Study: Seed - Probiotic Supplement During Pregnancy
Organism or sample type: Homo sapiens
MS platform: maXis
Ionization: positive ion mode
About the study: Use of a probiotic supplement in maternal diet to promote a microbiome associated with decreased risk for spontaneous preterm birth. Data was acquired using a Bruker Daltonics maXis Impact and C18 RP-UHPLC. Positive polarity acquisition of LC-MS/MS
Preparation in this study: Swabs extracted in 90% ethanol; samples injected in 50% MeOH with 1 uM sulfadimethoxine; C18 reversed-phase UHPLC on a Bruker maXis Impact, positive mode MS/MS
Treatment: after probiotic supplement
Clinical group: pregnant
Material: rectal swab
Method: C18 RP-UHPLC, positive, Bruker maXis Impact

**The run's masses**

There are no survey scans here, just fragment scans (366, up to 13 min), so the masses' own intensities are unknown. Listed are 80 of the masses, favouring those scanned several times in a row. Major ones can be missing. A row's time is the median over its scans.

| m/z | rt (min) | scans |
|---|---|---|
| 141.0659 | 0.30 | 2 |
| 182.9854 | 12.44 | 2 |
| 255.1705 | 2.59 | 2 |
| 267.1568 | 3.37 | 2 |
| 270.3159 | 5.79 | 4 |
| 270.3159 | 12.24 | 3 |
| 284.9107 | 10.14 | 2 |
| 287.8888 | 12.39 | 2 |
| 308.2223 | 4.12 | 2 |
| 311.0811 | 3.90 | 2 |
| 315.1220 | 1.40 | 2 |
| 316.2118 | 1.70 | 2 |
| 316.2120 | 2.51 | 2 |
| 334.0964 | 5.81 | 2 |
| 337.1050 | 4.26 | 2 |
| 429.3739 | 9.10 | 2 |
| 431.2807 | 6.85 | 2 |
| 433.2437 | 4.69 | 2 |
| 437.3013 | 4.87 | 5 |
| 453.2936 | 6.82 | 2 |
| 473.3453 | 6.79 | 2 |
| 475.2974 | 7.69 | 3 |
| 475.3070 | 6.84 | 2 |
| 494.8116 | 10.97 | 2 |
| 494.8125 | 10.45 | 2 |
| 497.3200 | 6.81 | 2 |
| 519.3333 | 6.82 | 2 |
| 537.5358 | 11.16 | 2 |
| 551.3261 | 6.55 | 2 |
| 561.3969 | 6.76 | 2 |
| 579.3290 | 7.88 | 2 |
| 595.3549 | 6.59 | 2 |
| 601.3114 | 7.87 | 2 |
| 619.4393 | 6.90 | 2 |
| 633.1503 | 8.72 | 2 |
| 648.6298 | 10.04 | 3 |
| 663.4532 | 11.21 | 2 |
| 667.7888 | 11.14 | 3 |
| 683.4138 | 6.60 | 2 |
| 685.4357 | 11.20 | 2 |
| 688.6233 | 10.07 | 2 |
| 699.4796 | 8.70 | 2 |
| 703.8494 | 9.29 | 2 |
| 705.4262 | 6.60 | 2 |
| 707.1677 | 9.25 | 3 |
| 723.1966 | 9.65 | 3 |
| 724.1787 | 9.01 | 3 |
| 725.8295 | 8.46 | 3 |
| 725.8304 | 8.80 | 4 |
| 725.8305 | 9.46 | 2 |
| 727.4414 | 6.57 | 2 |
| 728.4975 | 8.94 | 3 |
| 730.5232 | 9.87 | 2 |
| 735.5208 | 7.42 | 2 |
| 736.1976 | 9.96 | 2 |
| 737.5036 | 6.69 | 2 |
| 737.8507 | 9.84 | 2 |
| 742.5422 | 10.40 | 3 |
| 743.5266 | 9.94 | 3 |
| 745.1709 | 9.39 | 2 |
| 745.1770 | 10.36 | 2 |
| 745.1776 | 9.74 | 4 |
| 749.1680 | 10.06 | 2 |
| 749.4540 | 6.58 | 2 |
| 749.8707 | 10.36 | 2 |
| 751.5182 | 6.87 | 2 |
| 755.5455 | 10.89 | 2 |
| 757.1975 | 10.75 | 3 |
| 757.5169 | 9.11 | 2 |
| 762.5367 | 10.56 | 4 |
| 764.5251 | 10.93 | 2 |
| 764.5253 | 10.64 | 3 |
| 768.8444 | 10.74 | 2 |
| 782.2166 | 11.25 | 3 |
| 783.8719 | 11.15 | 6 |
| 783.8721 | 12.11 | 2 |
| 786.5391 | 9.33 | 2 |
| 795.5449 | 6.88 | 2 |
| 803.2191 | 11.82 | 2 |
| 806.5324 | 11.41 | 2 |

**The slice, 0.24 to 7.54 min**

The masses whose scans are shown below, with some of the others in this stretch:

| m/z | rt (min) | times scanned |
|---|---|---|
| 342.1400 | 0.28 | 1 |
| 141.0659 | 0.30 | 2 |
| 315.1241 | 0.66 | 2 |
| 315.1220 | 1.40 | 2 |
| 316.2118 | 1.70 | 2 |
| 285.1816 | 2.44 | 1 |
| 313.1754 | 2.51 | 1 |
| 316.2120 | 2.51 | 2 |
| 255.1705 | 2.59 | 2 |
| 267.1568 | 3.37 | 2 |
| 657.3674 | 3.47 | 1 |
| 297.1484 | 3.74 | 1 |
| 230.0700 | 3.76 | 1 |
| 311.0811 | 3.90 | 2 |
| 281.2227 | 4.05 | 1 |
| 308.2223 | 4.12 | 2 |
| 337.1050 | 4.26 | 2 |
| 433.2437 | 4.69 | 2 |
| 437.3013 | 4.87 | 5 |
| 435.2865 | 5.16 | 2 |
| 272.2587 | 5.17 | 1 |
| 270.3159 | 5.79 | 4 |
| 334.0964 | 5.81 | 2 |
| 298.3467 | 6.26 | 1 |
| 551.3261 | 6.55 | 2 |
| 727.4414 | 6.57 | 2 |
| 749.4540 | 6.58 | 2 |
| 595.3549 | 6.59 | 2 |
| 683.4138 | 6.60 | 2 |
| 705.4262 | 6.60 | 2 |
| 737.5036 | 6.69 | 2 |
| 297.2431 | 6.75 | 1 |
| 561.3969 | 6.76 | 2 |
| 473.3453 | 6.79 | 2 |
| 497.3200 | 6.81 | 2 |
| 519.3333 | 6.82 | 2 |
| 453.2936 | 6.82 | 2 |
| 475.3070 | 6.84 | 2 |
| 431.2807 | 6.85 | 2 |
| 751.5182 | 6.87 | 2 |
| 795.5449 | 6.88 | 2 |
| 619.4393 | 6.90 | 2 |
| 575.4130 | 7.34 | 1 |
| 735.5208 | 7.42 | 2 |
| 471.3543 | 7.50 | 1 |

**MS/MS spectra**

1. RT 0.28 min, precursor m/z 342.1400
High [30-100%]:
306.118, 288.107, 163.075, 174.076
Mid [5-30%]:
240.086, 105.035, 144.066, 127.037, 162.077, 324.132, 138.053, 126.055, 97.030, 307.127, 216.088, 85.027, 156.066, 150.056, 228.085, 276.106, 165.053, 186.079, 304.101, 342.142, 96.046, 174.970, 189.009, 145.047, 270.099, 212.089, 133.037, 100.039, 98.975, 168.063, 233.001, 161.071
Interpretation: C12H24NO10+; most likely C12H23NO10 as [M+H]+. No structure assigned. Likely class: Organooxygen compounds.
Assigned peaks:
  85.027: C4H5O2+
  96.046: C5H6NO+
  97.030: C5H5O2+
  100.039: C4H6NO2+
  105.035: C7H5O+
  126.055: C6H8NO2+
  127.037: C6H7O3+
  144.066: C6H10NO3+
  150.056: C8H8NO2+
  156.066: C7H10NO3+
  162.077: C6H12NO4+
  163.075: C10H11O2+
  165.053: C9H9O3+
  174.076: C7H12NO4+
  216.088: C9H14NO5+
  240.086: C11H14NO5+
  270.099: C12H16NO6+
  276.106: C11H18NO7+
  288.107: C12H18NO7+ (3 H2O lost)
  306.118: C12H20NO8+ (2 H2O lost)
  324.132: C12H22NO9+ (H2O lost)
  342.142: precursor
Possible structures for C12H23NO10 [M+H]+ (probability):
  O=C(CNC1C(O)OC(CO)C(O)C1O)C(O)C(O)C(O)CO, p=0.15
  O=CC(NCC(=O)C(O)C(O)C(O)CO)C(O)C(O)C(O)CO (in silico), p=0.04
  other, p=0.81

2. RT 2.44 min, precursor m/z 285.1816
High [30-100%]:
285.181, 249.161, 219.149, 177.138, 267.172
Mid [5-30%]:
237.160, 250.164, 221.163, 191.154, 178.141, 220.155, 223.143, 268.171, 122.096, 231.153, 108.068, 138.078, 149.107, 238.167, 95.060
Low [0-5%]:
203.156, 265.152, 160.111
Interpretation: C14H25N2O4+; most likely C14H24N2O4 as [M+H]+. No structure assigned.
Assigned peaks:
  95.060: C5H7N2+
  122.096: C8H12N+
  138.078: C4H12NO4+
  149.107: C9H13N2+
  160.111: C11H14N+
  177.138: C11H17N2+
  191.154: C12H19N2+ (C2H6O4 lost)
  203.156: C13H19N2+
  219.149: C13H19N2O+
  220.155: C10H22NO4+ (C4H3N lost)
  221.163: C13H21N2O+ (CH2O2 + H2O lost)
  223.143: C12H19N2O2+ (C2H6O2 lost)
  237.160: C13H21N2O2+ (CH4O2 lost)
  249.161: C14H21N2O2+ (2 H2O lost)
  267.172: C14H23N2O3+ (H2O lost)
  285.181: precursor
Possible structures for C14H24N2O4 [M+H]+ (probability):
  CC(C)(C)CCc1cn2c(n1)C(O)C(O)C(O)C2CO, p=0.16
  CCCCCCc1cnc(C(O)C(O)C(O)CO)cn1 (in silico), p=0.03
  other, p=0.81

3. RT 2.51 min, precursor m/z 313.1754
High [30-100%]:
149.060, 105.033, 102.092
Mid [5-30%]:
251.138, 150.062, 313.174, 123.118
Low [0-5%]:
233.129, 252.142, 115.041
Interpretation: Tentative composition C15H25N2O5+. This scan alone may not settle the call.
Assigned peaks:
  102.092: C5H12NO+
  105.033: C7H5O+
  115.041: C5H7O3+
  123.118: C9H15+
  149.060: C9H9O2+
  233.129: C13H17N2O2+
  251.138: C13H19N2O3+ (C2H6O2 lost)
  313.174: precursor

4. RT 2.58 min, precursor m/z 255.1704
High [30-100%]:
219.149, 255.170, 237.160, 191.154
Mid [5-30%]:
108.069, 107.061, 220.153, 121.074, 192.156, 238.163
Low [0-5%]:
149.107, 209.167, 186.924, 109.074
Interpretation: C13H23N2O3+; most likely C13H22N2O3 as [M+H]+. No structure assigned.
Assigned peaks:
  107.061: C6H7N2+
  149.107: C9H13N2+
  191.154: C12H19N2+ (CH2O2 + H2O lost)
  209.167: C12H21N2O+ (CH2O2 lost)
  219.149: C13H19N2O+ (2 H2O lost)
  237.160: C13H21N2O2+ (H2O lost)
  255.170: precursor
Possible structures for C13H22N2O3 [M+H]+ (probability):
  O=C(O)CCCCCCCCC(O)c1cnc[nH]1 (in silico), p=0.11
  other, p=0.89

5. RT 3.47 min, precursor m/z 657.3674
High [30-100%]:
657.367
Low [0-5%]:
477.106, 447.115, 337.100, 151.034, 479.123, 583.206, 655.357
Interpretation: The ion is C28H58NaO15+. Another ion of the same compound would help confirm this.

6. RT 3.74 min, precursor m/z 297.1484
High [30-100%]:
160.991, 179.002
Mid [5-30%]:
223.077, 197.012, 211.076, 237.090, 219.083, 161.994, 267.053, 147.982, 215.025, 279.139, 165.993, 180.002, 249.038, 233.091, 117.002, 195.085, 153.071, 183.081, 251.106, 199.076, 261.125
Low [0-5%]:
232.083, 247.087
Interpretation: Reads as metal adduct ion.

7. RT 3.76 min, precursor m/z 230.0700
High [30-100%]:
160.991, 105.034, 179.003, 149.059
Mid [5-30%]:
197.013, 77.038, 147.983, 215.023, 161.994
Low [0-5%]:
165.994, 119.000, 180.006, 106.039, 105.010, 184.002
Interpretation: Candidate ion formulas, none certain: C9H13ClN3O2+ 0.13. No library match.

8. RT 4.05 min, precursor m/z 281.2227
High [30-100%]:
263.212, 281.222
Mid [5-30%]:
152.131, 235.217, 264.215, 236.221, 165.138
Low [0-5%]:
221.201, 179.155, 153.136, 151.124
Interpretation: C16H29N2O2+; most likely C16H28N2O2 as [M+H]+. No structure assigned.
Assigned peaks:
  165.138: C10H17N2+
  235.217: C15H27N2+ (CH2O2 lost)
  263.212: C16H27N2O+ (H2O lost)
  281.222: precursor

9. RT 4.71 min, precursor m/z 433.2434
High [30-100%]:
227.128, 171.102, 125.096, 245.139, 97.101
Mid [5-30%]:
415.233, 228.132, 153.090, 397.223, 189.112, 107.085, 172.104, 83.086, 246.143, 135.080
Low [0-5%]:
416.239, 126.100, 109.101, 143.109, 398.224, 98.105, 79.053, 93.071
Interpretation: Tentative composition C21H37O9+.
Assigned peaks:
  83.086: C6H11+
  97.101: C7H13+
  107.085: C8H11+
  125.096: C8H13O+
  135.080: C9H11O+
  153.090: C9H13O2+
  171.102: C9H15O3+
  189.112: C9H17O4+
  227.128: C12H19O4+
  245.139: C12H21O5+
  397.223: C21H33O7+ (2 H2O lost)
  415.233: C21H35O8+ (H2O lost)

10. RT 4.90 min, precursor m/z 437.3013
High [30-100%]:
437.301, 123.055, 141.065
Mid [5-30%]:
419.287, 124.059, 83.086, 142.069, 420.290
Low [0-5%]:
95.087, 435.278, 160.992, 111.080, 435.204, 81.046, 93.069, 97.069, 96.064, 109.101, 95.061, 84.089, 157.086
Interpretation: C24H41N2O5+; most likely C24H40N2O5 as [M+H]+. No structure assigned. This scan alone may not settle the call.
Assigned peaks:
  83.086: C6H11+
  95.087: C7H11+
  123.055: C6H7N2O+
  141.065: C6H9N2O2+
  419.287: C24H39N2O4+ (H2O lost)
  437.301: precursor

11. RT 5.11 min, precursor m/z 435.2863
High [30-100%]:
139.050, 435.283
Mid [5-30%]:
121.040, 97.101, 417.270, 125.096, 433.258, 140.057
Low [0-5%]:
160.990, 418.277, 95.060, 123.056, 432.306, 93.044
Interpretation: C24H39N2O5+; most likely C24H38N2O5 as [M+H]+. No structure assigned.
Assigned peaks:
  97.101: C7H13+
  121.040: C6H5N2O+
  125.096: C8H13O+
  139.050: C6H7N2O2+
  435.283: precursor
Possible structures for C24H38N2O5 [M+H]+ (probability):
  O=C(O)CCCCCCCCCCCCCCCCC(=O)Nc1ncccc1C(=O)O (in silico), p=0.11
  other, p=0.89

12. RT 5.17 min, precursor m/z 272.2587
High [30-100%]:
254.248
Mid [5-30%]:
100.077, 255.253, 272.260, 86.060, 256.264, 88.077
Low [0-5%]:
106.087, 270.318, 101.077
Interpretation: C16H34NO2+; most likely C16H33NO2 as [M+H]+. No structure assigned.
Assigned peaks:
  86.060: C4H8NO+
  88.077: C4H10NO+
  100.077: C5H10NO+
  106.087: C4H12NO2+
  254.248: C16H32NO+ (H2O lost)
  272.260: precursor
Possible structures for C16H33NO2 [M+H]+ (probability):
  CCCCCCCCCCCCN1CCOC(O)C1 (in silico), p=0.11
  other, p=0.89

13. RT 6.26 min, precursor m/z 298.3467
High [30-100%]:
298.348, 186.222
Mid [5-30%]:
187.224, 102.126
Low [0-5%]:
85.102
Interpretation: The ion is C20H44N+. Likely class: Organonitrogen compounds.
Assigned peaks:
  85.102: C6H13+
  102.126: C6H16N+
  186.222: C12H28N+
  298.348: precursor

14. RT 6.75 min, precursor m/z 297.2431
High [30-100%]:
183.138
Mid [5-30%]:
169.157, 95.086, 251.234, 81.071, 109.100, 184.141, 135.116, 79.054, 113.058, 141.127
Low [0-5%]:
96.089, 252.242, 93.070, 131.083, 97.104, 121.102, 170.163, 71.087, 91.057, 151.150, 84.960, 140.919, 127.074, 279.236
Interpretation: The ion is C18H33O3+.
Assigned peaks:
  79.054: C6H7+
  81.071: C6H9+
  95.086: C7H11+
  109.100: C8H13+
  113.058: C6H9O2+
  135.116: C10H15+
  141.127: C9H17O+
  169.157: C11H21O+
  183.138: C11H19O2+
  251.234: C17H31O+ (CH2O2 lost)

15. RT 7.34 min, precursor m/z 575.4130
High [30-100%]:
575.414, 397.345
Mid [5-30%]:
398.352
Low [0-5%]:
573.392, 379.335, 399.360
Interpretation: C29H60NaO9+; most likely C29H60O9 as [M+Na]+. No structure assigned. Likely class: Organooxygen compounds. Another ion of the same compound would help confirm this.

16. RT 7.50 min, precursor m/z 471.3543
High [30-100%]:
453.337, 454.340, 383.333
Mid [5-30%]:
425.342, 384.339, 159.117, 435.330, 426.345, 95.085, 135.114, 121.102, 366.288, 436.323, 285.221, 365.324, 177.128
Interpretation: Precursor loses 2 H2O to 435.330. Low-mass fragments fit 121.102 C9H13+. No confident formula. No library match.

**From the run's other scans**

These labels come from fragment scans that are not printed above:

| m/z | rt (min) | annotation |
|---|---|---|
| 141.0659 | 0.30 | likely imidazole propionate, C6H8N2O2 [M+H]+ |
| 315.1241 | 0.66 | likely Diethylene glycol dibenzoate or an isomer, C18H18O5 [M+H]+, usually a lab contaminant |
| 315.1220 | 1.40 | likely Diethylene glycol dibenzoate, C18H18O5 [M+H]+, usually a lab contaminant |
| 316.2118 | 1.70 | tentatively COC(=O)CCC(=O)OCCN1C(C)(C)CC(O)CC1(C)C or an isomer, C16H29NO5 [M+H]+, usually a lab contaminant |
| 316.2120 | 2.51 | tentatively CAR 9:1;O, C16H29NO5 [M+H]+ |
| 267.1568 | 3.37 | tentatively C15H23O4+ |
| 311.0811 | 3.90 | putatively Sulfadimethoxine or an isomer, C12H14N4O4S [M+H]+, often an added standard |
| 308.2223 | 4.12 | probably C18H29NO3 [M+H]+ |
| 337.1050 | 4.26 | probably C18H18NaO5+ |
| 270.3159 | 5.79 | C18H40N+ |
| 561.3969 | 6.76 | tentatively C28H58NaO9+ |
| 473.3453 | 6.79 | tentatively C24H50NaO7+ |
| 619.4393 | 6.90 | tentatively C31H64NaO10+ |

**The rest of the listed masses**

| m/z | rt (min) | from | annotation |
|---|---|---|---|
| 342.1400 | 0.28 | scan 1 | probably C12H23NO10 [M+H]+ |
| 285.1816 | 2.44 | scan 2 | probably C14H24N2O4 [M+H]+ |
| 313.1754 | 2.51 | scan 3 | tentatively C15H25N2O5+ |
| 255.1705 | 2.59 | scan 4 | probably C13H22N2O3 [M+H]+ |
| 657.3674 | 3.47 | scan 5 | probably C28H58NaO15+ |
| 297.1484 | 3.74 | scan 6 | probably a metal adduct ion |
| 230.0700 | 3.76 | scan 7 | not assigned |
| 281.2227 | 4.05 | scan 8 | probably C16H28N2O2 [M+H]+ |
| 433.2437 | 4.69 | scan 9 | tentatively C21H37O9+ |
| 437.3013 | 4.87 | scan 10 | probably C24H40N2O5 [M+H]+ |
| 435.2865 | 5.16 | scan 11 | probably C24H38N2O5 [M+H]+ |
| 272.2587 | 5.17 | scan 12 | probably C16H33NO2 [M+H]+ |
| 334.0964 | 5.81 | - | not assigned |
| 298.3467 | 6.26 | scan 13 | C20H44N+ |
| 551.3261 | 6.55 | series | likely a PEG-type polymer or detergent, in a series 44.026 Da apart in neutral mass |
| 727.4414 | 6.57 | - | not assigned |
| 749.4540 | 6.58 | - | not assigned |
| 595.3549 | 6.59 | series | likely a PEG-type polymer or detergent, in a series 44.026 Da apart in neutral mass |
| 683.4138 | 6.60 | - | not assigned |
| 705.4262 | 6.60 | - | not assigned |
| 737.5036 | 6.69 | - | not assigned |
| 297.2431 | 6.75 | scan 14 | C18H33O3+ |
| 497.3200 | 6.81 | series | likely a PEG-type polymer or detergent, in a series 44.026 Da apart in neutral mass |
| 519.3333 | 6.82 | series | likely a PEG-type polymer or detergent, in a series 44.026 Da apart in neutral mass |
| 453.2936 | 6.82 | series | likely a PEG-type polymer or detergent, in a series 44.026 Da apart in neutral mass |
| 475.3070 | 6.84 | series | likely a PEG-type polymer or detergent, in a series 44.026 Da apart in neutral mass |
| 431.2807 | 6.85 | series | likely a PEG-type polymer or detergent, in a series 44.026 Da apart in neutral mass |
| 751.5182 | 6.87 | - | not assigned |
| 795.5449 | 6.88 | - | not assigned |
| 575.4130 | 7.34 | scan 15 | probably C29H60O9 [M+Na]+ |
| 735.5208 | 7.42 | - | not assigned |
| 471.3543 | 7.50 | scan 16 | not assigned |